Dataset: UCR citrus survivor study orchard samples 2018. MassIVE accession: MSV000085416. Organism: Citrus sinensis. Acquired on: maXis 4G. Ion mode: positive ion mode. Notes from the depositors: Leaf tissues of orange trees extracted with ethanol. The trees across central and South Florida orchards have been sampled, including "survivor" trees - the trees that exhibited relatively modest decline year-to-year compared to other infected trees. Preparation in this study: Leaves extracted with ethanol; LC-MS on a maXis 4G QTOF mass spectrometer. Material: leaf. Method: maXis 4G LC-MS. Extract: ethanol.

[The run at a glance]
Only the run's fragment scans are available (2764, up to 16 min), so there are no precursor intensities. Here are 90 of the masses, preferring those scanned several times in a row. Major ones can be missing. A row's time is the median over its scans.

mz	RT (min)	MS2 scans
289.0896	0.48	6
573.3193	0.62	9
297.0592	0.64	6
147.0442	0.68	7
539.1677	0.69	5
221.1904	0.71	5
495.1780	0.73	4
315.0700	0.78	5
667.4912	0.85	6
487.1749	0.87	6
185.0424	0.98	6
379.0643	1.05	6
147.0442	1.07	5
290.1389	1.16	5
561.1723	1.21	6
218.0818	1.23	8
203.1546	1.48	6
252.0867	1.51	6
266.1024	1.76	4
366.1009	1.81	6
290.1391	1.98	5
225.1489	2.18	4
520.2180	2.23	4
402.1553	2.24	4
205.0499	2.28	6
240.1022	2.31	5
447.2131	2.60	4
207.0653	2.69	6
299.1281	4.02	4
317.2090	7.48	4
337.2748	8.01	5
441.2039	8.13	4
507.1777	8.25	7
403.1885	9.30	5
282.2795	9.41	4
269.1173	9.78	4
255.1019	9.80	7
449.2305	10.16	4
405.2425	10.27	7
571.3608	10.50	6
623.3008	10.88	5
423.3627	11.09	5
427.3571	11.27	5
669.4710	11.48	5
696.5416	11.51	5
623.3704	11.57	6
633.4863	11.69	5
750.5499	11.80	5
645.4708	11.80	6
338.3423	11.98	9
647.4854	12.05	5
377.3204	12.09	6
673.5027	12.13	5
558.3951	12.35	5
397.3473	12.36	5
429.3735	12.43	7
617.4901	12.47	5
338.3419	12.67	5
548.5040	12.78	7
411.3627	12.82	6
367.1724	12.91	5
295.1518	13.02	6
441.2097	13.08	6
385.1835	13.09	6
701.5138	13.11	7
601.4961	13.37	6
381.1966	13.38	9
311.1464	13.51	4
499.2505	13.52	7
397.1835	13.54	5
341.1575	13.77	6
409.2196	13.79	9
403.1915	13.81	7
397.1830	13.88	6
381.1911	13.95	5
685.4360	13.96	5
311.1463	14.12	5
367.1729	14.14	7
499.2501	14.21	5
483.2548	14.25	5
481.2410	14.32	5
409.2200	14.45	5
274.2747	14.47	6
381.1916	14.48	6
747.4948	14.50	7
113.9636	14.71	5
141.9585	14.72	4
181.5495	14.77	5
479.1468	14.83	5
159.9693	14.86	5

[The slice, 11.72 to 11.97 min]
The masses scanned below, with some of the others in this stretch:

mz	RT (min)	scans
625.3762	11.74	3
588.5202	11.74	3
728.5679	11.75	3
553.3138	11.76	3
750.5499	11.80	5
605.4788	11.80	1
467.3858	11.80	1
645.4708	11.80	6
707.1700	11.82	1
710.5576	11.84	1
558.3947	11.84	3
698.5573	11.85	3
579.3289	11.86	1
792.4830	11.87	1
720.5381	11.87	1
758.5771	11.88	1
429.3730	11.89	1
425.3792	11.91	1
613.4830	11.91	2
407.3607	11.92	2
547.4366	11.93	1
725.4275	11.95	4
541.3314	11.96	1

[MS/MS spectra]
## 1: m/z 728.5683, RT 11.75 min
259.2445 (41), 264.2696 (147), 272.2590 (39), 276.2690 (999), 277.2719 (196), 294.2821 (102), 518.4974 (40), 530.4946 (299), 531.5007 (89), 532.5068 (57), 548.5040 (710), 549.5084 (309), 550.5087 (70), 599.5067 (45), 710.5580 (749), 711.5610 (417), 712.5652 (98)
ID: [M+H]+ of HexCer 35:2;O3, C41H77NO9. Estimated probability 0.97.

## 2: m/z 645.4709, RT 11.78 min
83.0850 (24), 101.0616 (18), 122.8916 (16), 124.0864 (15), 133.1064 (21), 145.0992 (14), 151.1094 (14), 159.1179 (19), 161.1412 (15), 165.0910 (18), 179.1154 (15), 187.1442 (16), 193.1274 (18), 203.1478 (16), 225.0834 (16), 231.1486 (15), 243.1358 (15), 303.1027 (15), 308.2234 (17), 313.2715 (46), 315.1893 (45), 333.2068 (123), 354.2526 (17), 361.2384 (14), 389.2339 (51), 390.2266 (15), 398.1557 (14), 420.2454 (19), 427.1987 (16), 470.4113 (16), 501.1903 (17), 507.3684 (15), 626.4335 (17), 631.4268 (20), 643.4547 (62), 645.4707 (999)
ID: Tentative composition C37H66NaO7+. A better scan would help confirm this.

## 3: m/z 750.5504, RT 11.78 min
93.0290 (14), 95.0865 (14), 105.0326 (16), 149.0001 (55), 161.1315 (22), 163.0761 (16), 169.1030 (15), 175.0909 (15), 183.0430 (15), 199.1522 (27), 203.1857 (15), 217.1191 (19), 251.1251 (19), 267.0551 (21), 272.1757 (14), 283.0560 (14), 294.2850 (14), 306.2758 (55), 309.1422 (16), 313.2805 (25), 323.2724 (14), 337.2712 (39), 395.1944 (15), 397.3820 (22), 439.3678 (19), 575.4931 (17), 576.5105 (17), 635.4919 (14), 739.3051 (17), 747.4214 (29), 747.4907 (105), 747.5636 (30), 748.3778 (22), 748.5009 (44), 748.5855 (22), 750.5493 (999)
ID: Comes out with scan 1, and the two masses fit one molecule, C41H77NO9, as [M+H]+ there and [M+Na]+ here. So this ion is probably C41H77NNaO9+.

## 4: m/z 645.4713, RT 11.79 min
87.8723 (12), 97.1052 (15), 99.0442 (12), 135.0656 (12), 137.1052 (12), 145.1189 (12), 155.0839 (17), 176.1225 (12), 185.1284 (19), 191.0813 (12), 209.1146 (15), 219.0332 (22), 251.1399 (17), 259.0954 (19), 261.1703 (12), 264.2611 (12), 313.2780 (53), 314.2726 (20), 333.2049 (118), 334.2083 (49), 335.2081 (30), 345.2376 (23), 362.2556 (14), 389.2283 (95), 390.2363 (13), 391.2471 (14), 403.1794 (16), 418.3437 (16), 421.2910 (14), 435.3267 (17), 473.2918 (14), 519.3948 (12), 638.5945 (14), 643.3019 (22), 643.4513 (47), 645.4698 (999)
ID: Tentative composition C37H66NaO7+. A better scan would help confirm this.

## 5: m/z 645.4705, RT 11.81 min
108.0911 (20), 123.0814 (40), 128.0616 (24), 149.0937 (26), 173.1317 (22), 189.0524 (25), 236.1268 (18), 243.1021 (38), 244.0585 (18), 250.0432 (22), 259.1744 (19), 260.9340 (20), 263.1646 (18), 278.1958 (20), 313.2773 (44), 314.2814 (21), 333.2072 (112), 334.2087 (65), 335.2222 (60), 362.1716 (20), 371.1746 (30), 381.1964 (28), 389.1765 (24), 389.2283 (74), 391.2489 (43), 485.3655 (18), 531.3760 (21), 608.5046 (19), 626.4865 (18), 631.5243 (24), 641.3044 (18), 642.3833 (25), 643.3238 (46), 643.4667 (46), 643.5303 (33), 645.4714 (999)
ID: Tentative composition C37H66NaO7+.

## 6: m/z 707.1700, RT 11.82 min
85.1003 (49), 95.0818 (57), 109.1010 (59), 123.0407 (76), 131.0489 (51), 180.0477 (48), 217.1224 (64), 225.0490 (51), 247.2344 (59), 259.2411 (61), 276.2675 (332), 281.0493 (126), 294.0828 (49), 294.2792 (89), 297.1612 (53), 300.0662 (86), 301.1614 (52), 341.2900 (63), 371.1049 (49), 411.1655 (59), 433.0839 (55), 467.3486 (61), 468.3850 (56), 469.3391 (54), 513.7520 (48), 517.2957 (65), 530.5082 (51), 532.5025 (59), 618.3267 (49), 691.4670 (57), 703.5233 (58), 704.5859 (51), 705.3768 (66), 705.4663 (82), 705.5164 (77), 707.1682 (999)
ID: By mass alone: 109.1010 C8H13+.

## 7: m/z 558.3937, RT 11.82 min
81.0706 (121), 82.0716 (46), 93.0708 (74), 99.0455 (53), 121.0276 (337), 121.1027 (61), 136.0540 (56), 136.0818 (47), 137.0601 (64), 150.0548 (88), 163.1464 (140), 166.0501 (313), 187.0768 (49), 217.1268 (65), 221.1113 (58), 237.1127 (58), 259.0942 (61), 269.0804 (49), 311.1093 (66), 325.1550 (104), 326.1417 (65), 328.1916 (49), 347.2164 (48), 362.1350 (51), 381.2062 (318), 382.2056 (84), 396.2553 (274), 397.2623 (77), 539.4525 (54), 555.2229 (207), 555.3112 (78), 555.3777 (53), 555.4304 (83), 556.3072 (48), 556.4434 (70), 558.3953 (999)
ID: By mass alone: 137.0601 C8H9O2+, 81.0706 C6H9+.

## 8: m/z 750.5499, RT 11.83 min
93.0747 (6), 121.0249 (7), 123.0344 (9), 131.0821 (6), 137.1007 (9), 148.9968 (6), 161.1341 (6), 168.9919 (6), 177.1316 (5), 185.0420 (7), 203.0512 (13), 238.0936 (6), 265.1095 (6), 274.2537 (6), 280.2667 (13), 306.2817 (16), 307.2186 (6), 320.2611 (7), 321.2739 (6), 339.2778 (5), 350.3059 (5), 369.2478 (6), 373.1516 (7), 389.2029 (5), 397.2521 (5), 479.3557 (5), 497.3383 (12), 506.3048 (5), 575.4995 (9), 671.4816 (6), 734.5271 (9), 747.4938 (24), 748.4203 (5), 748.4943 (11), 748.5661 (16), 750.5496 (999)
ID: Appears at about the same time as scan 1, and the two masses fit one molecule, C41H77NO9, as [M+H]+ there and [M+Na]+ here. The ion is then C41H77NNaO9+.

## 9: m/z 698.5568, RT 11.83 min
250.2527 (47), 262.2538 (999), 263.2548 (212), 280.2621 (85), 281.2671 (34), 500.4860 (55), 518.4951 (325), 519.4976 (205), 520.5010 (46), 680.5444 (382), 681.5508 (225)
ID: C40H76NO8+; most likely C40H75NO8 as [M+H]+. No structure assigned. Estimated probability 0.97. Likely class: Sphingolipids.

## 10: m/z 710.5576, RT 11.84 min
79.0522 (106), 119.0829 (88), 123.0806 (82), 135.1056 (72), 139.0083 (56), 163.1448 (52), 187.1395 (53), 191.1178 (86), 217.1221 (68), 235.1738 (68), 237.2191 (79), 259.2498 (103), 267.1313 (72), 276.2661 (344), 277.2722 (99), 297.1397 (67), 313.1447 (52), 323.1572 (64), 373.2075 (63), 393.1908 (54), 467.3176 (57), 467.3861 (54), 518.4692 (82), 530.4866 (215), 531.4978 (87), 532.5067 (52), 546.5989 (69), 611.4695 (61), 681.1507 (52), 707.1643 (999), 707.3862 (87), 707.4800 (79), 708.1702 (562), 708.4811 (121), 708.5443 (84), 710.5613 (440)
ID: Appears at about the same time as scan 1, and the two masses fit one molecule, C41H77NO9, as [M+H]+ there and [M+H-H2O]+ here. The ion is then C41H76NO8+.

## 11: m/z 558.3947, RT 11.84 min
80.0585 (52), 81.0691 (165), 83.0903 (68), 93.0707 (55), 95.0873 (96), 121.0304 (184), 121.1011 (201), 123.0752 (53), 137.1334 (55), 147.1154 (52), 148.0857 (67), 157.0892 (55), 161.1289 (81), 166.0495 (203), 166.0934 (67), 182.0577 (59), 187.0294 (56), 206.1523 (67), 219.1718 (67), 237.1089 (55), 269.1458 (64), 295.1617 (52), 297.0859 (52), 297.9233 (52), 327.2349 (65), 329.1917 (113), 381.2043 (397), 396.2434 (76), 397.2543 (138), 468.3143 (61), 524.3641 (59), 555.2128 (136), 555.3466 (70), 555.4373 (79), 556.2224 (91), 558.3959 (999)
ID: By mass alone: 121.1011 C9H13+, 81.0691 C6H9+.

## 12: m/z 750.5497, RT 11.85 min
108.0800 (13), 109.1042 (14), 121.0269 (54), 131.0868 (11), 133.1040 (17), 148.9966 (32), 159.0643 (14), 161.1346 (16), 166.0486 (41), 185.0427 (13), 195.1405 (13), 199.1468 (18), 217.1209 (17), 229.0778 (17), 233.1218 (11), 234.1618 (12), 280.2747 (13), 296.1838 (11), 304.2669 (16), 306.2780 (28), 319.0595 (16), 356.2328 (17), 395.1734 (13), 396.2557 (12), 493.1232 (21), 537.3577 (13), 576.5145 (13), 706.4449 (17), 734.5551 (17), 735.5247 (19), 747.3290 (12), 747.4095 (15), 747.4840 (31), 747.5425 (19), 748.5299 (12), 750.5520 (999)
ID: Comes out with scan 1, and the two masses fit one molecule, C41H77NO9, as [M+H]+ there and [M+Na]+ here. That would make the ion C41H77NNaO9+.

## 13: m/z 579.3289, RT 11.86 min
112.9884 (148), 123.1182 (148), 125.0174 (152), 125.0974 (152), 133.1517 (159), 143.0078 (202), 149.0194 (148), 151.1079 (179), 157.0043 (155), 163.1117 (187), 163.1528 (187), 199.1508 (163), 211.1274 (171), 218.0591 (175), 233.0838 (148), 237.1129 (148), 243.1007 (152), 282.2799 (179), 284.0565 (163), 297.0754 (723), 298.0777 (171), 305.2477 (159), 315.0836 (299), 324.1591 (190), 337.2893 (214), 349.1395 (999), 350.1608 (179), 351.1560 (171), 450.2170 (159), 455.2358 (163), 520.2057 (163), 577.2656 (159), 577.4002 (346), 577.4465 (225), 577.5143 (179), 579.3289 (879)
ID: By mass alone: 163.1117 C11H15O+, 151.1079 C5H15N2O3+.

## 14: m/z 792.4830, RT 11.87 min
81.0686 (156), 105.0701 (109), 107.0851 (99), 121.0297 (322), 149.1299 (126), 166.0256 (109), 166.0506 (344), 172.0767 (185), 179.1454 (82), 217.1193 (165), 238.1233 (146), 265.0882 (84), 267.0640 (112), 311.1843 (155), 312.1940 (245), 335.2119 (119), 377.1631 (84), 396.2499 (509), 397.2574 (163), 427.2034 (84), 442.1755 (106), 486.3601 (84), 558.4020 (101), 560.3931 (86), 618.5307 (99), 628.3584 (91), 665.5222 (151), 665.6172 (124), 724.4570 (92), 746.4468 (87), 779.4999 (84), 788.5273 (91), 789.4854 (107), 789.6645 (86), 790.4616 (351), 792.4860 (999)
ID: By mass alone: 107.0851 C8H11+, 105.0701 C8H9+.

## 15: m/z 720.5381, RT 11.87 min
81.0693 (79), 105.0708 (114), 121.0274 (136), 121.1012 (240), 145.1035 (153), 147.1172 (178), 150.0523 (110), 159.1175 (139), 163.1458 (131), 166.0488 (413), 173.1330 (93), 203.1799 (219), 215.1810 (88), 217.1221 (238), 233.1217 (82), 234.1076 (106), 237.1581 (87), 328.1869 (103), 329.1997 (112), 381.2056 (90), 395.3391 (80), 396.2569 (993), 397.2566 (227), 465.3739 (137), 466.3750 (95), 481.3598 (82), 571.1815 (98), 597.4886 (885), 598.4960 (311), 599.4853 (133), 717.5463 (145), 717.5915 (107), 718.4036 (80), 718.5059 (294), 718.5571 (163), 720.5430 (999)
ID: Appears at about the same time as scan 9, and the two masses fit one molecule, C40H75NO8, as [M+H]+ there and [M+Na]+ here. From this scan alone: By mass alone: 173.1330 C13H17+, 147.1172 C11H15+, 121.1012 C9H13+, 81.0693 C6H9+.

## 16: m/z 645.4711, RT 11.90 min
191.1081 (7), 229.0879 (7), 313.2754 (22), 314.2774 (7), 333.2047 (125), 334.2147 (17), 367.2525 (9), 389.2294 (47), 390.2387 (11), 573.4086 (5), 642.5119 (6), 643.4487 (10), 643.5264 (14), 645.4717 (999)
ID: Tentative composition C37H66NaO7+. A better scan would help confirm this. Estimated probability 0.84.

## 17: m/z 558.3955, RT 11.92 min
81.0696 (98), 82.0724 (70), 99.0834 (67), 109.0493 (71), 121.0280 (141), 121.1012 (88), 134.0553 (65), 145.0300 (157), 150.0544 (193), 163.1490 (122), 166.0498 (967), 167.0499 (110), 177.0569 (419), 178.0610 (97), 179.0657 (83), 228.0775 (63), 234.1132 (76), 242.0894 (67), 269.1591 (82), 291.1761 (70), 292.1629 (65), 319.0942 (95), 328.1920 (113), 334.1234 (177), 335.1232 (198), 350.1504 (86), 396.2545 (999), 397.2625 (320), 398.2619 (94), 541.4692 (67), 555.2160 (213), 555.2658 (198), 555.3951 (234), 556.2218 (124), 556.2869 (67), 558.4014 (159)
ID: By mass alone: 121.1012 C9H13+, 109.0493 C3H9O4+, 81.0696 C6H9+.

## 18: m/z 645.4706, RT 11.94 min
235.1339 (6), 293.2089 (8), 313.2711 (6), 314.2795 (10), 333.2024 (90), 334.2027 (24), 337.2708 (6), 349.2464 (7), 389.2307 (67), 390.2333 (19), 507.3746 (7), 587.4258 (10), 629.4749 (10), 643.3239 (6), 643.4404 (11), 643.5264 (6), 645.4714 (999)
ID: Tentative composition C37H66NaO7+. A better scan would help confirm this. Estimated probability 0.85.

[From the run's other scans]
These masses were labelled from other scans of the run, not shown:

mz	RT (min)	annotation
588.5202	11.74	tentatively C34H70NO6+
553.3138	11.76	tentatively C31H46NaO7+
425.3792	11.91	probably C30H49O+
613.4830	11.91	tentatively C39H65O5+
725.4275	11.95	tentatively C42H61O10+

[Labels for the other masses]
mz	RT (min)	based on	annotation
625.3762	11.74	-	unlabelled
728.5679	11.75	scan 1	HexCer 35:2;O3, C41H77NO9 [M+H]+
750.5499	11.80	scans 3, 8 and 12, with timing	probably [M+Na]+ of the molecule that gives 728.5679 (HexCer 35:2;O3)
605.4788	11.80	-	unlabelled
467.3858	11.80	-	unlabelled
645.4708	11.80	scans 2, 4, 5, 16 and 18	tentatively C37H66NaO7+
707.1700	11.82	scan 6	unlabelled
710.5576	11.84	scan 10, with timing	probably [M+H-H2O]+ of the molecule that gives 728.5679 (HexCer 35:2;O3)
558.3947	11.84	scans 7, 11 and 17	unlabelled
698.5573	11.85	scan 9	probably C40H75NO8 [M+H]+
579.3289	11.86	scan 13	unlabelled
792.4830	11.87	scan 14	unlabelled
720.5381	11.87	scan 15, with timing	probably [M+Na]+ of the molecule that gives 698.5573 (C40H75NO8)
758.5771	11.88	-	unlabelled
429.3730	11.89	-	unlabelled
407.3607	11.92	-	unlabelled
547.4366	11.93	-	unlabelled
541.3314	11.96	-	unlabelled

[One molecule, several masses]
- At 11.75 min, 3 masses probably come from one molecule, HexCer 35:2;O3 (C41H77NO9): 728.5679 [M+H]+, 750.5499 [M+Na]+ and 710.5576 [M+H-H2O]+.
- At 11.85 min, 2 masses probably come from one molecule, C40H75NO8: 698.5573 [M+H]+ and 720.5381 [M+Na]+.